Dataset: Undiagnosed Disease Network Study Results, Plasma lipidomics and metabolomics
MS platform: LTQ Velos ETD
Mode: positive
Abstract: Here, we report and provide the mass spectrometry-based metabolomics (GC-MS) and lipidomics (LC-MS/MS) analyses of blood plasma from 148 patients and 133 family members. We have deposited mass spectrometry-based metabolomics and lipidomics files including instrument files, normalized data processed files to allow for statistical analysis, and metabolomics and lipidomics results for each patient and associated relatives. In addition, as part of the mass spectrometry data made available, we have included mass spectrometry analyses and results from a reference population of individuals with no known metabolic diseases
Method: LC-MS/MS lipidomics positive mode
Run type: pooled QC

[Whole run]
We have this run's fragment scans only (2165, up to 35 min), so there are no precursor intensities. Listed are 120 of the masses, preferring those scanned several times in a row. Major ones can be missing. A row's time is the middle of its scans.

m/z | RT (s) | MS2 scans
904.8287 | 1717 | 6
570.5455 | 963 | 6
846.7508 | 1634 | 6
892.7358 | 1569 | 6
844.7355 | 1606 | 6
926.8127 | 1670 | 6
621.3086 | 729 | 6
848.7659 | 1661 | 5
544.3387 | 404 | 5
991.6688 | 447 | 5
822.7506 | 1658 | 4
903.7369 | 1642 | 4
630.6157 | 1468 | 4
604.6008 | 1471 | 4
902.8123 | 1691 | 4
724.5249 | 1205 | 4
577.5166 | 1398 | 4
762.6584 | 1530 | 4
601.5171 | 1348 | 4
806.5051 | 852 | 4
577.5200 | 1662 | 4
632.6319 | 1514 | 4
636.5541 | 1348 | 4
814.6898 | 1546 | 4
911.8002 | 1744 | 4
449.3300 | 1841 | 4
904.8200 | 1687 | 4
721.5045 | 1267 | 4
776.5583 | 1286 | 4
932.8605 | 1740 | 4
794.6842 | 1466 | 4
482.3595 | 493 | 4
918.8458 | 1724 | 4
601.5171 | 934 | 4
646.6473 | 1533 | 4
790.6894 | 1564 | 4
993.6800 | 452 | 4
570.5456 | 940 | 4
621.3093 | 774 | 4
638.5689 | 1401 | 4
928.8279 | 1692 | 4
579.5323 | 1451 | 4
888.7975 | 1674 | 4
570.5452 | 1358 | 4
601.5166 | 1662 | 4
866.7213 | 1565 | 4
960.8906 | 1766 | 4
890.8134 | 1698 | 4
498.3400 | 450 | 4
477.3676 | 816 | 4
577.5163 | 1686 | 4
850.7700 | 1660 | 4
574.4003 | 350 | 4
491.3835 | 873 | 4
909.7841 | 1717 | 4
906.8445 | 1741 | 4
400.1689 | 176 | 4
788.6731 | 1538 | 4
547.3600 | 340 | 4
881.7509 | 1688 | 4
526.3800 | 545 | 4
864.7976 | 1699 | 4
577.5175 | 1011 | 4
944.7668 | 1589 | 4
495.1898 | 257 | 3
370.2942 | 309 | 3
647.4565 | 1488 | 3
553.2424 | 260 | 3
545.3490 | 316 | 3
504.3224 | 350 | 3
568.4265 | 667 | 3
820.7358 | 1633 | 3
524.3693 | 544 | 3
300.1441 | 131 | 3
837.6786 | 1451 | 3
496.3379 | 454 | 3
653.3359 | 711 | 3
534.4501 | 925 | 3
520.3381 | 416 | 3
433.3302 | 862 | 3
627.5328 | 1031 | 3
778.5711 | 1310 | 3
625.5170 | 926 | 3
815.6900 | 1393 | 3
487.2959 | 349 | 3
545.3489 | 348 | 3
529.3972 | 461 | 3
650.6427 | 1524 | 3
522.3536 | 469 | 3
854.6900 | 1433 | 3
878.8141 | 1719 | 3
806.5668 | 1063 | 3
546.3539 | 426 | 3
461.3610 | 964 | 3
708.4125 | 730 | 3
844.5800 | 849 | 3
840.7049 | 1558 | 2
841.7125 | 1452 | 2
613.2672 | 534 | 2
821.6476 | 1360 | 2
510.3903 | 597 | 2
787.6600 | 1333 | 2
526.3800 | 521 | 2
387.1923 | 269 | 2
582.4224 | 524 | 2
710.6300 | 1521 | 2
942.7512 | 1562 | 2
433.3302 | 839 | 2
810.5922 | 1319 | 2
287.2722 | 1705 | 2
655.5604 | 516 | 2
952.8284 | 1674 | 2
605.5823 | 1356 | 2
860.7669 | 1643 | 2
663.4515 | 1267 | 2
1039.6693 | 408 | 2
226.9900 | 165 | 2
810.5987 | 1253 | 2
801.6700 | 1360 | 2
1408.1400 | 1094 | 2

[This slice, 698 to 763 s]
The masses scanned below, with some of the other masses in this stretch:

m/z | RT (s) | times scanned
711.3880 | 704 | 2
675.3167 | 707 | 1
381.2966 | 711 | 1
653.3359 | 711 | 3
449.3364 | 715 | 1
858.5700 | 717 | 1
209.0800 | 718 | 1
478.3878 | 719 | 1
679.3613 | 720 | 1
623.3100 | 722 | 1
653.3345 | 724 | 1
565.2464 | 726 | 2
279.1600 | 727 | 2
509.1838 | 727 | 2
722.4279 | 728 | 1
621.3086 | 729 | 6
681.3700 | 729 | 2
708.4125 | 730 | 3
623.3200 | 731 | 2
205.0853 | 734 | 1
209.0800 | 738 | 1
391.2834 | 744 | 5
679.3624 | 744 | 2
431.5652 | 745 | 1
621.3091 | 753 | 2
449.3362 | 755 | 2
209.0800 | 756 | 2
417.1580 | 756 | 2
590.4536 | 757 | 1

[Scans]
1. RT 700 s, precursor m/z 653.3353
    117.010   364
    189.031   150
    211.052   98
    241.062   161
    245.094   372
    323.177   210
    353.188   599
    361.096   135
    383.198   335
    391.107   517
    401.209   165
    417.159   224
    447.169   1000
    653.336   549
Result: Best ion formula, uncertain: C34H55O8P2+. Estimated probability 0.57.
Peak formulas, by exact mass:
- 653.336: precursor
- 447.169: C20H33O7P2+
- 417.159: C19H31O6P2+
- 391.107: C16H25O7P2+
- 383.198: C20H32O5P+
- 361.096: C15H23O6P2+
- 323.177: C18H28O3P+
- 245.094: C11H18O4P+
- 241.062: C11H14O4P+
- 211.052: C10H12O3P+
- 189.031: C7H10O4P+

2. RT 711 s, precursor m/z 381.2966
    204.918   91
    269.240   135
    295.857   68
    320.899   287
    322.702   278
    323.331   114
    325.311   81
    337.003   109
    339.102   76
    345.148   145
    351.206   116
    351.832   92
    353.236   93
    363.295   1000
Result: Best ion formula, uncertain: C21H42NaO4+. This scan alone may not settle the call. Much of the strong signal is not assigned to this ion.

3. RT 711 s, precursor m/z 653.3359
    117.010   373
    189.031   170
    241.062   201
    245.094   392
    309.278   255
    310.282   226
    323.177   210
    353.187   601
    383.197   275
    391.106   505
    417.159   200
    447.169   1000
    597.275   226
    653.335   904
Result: Best ion formula, uncertain: C34H55O8P2+. Estimated probability 0.57.
Peak formulas, by exact mass:
- 653.335: precursor
- 597.275: C30H47O8P2+ (loss of C4H8)
- 447.169: C20H33O7P2+
- 417.159: C19H31O6P2+
- 391.106: C16H25O7P2+
- 383.197: C20H32O5P+
- 353.187: C19H30O4P+
- 323.177: C18H28O3P+
- 309.278: C20H37O2+
- 245.094: C11H18O4P+
- 241.062: C11H14O4P+
- 189.031: C7H10O4P+

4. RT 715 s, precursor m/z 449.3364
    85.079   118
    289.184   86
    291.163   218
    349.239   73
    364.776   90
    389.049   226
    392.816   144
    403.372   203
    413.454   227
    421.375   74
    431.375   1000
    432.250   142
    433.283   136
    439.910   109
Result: Best ion formula, uncertain: C26H45N2O4+. This scan alone may not settle the call. Much of the strong signal is not assigned to this ion.

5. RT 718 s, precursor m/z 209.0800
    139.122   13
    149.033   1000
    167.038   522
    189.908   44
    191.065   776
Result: Likely formula C11H12O4 ([M+H]+, ion C11H13O4+). Much of the strong signal is not assigned to this ion.

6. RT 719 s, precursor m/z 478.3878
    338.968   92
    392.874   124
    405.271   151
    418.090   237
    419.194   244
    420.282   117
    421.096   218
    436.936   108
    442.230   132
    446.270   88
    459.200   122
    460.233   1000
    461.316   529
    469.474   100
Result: Best ion formula, uncertain: C29H52NO4+. Much of the strong signal is not assigned to this ion.

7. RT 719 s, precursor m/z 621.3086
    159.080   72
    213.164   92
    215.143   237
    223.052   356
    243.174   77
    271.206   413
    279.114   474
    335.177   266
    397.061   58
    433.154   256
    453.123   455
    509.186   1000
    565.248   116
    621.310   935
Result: Likely formula C33H50O7P2 ([M+H]+, ion C33H51O7P2+). Estimated probability 0.96. Likely class: Benzene and substituted derivatives.
Peak formulas, by exact mass:
- 621.310: precursor
- 565.248: C29H43O7P2+ (loss of C4H8)
- 509.186: C25H35O7P2+
- 453.123: C21H27O7P2+
- 433.154: C19H31O7P2+
- 397.061: C17H19O7P2+
- 279.114: C15H20O3P+
- 271.206: C19H27O+
- 243.174: C17H23O+
- 223.052: C11H12O3P+
- 215.143: C15H19O+
- 213.164: C16H21+
- 159.080: C11H11O+

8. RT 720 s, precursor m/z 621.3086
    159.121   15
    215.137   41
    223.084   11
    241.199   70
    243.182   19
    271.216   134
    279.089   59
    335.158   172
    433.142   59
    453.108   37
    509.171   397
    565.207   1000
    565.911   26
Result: The ion is C33H51O7P2+. This scan alone may not settle the call. Much of the strong signal is not assigned to this ion.

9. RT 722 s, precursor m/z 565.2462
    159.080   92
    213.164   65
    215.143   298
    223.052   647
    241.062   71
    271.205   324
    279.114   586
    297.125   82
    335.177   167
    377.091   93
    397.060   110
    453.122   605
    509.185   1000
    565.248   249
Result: Best ion formula, uncertain: C29H43O7P2+. Estimated probability 0.58.
Peak formulas, by exact mass:
- 565.248: precursor
- 509.185: C25H35O7P2+ (loss of C4H8)
- 453.122: C21H27O7P2+
- 397.060: C17H19O7P2+
- 377.091: C15H23O7P2+
- 335.177: C19H28O3P+
- 297.125: C15H22O4P+
- 279.114: C15H20O3P+
- 271.205: C19H27O+
- 241.062: C11H14O4P+
- 223.052: C11H12O3P+
- 215.143: C15H19O+
- 213.164: C16H21+
- 159.080: C11H11O+

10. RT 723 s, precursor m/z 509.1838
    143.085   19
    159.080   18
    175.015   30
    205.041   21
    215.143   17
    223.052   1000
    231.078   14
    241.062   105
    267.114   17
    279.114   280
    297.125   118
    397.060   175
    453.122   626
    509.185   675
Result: Likely metal adduct ion. Estimated probability 0.66.

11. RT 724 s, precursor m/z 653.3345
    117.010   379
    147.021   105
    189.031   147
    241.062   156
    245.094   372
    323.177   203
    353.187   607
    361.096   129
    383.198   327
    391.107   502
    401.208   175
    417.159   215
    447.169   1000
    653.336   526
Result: Best ion formula, uncertain: C34H55O8P2+. Estimated probability 0.57.
Peak formulas, by exact mass:
- 653.336: precursor
- 447.169: C20H33O7P2+
- 417.159: C19H31O6P2+
- 391.107: C16H25O7P2+
- 383.198: C20H32O5P+
- 361.096: C15H23O6P2+
- 323.177: C18H28O3P+
- 245.094: C11H18O4P+
- 241.062: C11H14O4P+
- 189.031: C7H10O4P+
- 147.021: C5H8O3P+

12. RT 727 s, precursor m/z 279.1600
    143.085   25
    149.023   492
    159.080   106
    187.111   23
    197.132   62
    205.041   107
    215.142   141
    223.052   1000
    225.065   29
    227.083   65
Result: The ion is C16H23O4+.

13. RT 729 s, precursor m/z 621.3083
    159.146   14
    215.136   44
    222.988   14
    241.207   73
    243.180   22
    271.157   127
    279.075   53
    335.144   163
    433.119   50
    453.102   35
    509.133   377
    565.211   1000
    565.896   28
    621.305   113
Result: The ion is C33H51O7P2+. This scan alone may not settle the call. Much of the strong signal is not assigned to this ion.

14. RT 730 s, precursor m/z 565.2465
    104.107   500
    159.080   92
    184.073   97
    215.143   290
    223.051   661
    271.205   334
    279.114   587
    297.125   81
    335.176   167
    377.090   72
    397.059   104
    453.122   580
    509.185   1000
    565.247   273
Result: Best ion formula, uncertain: C29H43O7P2+. Estimated probability 0.58.
Peak formulas, by exact mass:
- 565.247: precursor
- 509.185: C25H35O7P2+ (loss of C4H8)
- 453.122: C21H27O7P2+
- 397.059: C17H19O7P2+
- 377.090: C15H23O7P2+
- 335.176: C19H28O3P+
- 297.125: C15H22O4P+
- 279.114: C15H20O3P+
- 271.205: C19H27O+
- 223.051: C11H12O3P+
- 215.143: C15H19O+
- 159.080: C11H11O+

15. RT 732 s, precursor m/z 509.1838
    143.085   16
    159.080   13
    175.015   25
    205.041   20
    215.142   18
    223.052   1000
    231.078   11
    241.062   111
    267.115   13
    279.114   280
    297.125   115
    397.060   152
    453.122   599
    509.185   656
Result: Likely metal adduct ion. Estimated probability 0.66.

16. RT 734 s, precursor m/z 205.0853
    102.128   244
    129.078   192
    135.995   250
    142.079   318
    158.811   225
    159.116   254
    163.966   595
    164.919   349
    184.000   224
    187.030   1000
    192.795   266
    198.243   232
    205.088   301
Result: Best ion formula, uncertain: C12H13O3+. This scan alone may not settle the call.

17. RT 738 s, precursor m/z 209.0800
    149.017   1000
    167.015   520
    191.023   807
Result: The ion is C11H13O4+. This scan alone may not settle the call. Much of the strong signal is not assigned to this ion.

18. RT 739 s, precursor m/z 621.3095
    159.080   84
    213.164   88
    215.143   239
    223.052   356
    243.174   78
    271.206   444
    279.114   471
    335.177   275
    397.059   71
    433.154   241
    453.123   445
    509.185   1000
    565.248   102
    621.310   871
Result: Likely formula C33H50O7P2 ([M+H]+, ion C33H51O7P2+). Estimated probability 0.96. Likely class: Benzene and substituted derivatives.
Peak formulas, by exact mass:
- 621.310: precursor
- 565.248: C29H43O7P2+ (loss of C4H8)
- 509.185: C25H35O7P2+
- 453.123: C21H27O7P2+
- 433.154: C19H31O7P2+
- 397.059: C17H19O7P2+
- 279.114: C15H20O3P+
- 271.206: C19H27O+
- 243.174: C17H23O+
- 223.052: C11H12O3P+
- 215.143: C15H19O+
- 213.164: C16H21+
- 159.080: C11H11O+

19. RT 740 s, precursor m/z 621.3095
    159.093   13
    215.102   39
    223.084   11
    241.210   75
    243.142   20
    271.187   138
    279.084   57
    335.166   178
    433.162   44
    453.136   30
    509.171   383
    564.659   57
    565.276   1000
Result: The ion is C33H51O7P2+. This scan alone may not settle the call. Much of the strong signal is not assigned to this ion.

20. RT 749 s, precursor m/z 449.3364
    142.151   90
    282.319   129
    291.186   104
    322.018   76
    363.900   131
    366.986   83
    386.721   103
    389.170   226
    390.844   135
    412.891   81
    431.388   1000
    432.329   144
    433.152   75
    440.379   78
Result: Best ion formula, uncertain: C26H45N2O4+. This scan alone may not settle the call. Much of the strong signal is not assigned to this ion.

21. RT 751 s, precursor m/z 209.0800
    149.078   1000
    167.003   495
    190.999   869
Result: Best ion formula, uncertain: C11H13O4+. Much of the strong signal is not assigned to this ion.

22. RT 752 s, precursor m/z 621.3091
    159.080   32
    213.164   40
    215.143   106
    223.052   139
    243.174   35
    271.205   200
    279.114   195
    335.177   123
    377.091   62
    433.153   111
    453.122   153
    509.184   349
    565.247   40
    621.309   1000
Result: Likely formula C33H50O7P2 ([M+H]+, ion C33H51O7P2+). Estimated probability 0.96. Likely class: Benzene and substituted derivatives.
Peak formulas, by exact mass:
- 621.309: precursor
- 565.247: C29H43O7P2+ (loss of C4H8)
- 509.184: C25H35O7P2+
- 453.122: C21H27O7P2+
- 433.153: C19H31O7P2+
- 377.091: C15H23O7P2+
- 335.177: C19H28O3P+
- 279.114: C15H20O3P+
- 271.205: C19H27O+
- 243.174: C17H23O+
- 223.052: C11H12O3P+
- 215.143: C15H19O+
- 213.164: C16H21+
- 159.080: C11H11O+

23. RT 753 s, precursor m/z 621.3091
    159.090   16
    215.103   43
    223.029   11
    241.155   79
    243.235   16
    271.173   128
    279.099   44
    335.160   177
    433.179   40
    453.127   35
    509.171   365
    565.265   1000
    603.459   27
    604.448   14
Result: The ion is C33H51O7P2+. This scan alone may not settle the call.

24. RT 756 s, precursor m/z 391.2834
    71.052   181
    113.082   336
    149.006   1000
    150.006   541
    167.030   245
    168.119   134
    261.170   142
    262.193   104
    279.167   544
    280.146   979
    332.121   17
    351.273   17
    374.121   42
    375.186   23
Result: Best ion formula, uncertain: C24H39O4+. This scan alone may not settle the call. Much of the strong signal is not assigned to this ion.

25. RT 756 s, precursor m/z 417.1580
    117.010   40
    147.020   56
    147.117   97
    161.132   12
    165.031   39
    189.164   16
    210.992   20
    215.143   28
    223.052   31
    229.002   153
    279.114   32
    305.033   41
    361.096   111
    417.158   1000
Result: Likely formula C19H30O6P2 ([M+H]+, ion C19H31O6P2+). Estimated probability 0.81.
Ranked candidates for C19H30O6P2 [M+H]+:
- CC(C)(C)c1ccc(OP2OCC3(COP(O)OC3)CO2)c(C(C)(C)C)c1 (0.51)
- other (0.49)
Peak formulas, by exact mass:
- 417.158: precursor
- 361.096: C15H23O6P2+ (loss of C4H8)
- 305.033: C11H15O6P2+
- 279.114: C15H20O3P+
- 229.002: C5H11O6P2+
- 223.052: C11H12O3P+
- 215.143: C15H19O+
- 210.992: C5H9O5P2+
- 189.164: C14H21+
- 161.132: C12H17+
- 147.117: C11H15+
- 147.020: C5H8O3P+

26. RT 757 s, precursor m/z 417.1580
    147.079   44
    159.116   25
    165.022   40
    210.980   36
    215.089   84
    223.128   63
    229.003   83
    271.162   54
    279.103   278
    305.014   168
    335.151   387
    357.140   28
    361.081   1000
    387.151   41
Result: Best ion formula, uncertain: C19H31O6P2+. This scan alone may not settle the call. Much of the strong signal is not assigned to this ion.

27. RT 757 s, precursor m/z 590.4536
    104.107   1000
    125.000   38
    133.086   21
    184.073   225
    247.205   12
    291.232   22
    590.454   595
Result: Tentatively the lipid LPC O-24:2 (C32H64NO6P, [M+H]+). Estimated probability 0.67.
Peak formulas, by exact mass:
- 590.454: precursor
- 184.073: C5H15NO4P+
- 104.107: C5H14NO+

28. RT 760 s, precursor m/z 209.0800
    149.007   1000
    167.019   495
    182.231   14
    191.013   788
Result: The ion is C11H13O4+. This scan alone may not settle the call. Much of the strong signal is not assigned to this ion.

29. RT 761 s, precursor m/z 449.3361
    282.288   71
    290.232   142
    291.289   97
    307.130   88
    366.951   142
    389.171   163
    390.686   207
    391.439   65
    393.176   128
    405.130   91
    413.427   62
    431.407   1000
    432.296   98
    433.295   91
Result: Best ion formula, uncertain: C26H45N2O4+. This scan alone may not settle the call. Much of the strong signal is not assigned to this ion.

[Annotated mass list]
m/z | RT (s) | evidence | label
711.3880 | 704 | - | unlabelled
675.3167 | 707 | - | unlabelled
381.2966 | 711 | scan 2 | tentatively C21H42NaO4+ (the spectrum may be mixed)
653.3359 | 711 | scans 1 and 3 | tentatively C34H55O8P2+
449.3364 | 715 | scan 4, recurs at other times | tentatively C26H45N2O4+ (the spectrum may be mixed) (perhaps background, or a peak's tail)
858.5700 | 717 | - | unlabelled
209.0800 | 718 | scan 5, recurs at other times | probably C11H12O4 [M+H]+ (the spectrum may be mixed) (perhaps background, or a peak's tail)
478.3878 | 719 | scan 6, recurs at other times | tentatively C29H52NO4+ (the spectrum may be mixed) (perhaps background, or a peak's tail)
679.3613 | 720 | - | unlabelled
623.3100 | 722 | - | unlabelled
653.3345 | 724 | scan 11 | tentatively C34H55O8P2+
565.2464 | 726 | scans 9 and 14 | tentatively C29H43O7P2+
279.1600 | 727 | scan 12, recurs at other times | probably C16H23O4+ (perhaps background, or a peak's tail)
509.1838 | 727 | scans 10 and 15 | probably a metal adduct ion
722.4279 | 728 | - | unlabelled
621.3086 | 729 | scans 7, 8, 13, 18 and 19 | probably C33H50O7P2 [M+H]+
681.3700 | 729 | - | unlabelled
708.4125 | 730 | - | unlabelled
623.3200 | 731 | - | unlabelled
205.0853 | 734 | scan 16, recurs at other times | tentatively C12H13O3+ (perhaps background, or a peak's tail)
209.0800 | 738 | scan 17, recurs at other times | probably C11H13O4+ (the spectrum may be mixed) (perhaps background, or a peak's tail)
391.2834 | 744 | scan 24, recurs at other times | tentatively C24H39O4+ (the spectrum may be mixed) (perhaps background, or a peak's tail)
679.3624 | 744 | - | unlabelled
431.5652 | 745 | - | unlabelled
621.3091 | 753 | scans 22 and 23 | probably C33H50O7P2 [M+H]+
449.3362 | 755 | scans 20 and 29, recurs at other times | tentatively C26H45N2O4+ (the spectrum may be mixed) (perhaps background, or a peak's tail)
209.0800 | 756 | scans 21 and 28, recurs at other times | tentatively C11H13O4+ (the spectrum may be mixed) (perhaps background, or a peak's tail)
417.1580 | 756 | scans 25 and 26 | probably C19H30O6P2 [M+H]+
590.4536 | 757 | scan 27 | tentatively LPC O-24:2, C32H64NO6P [M+H]+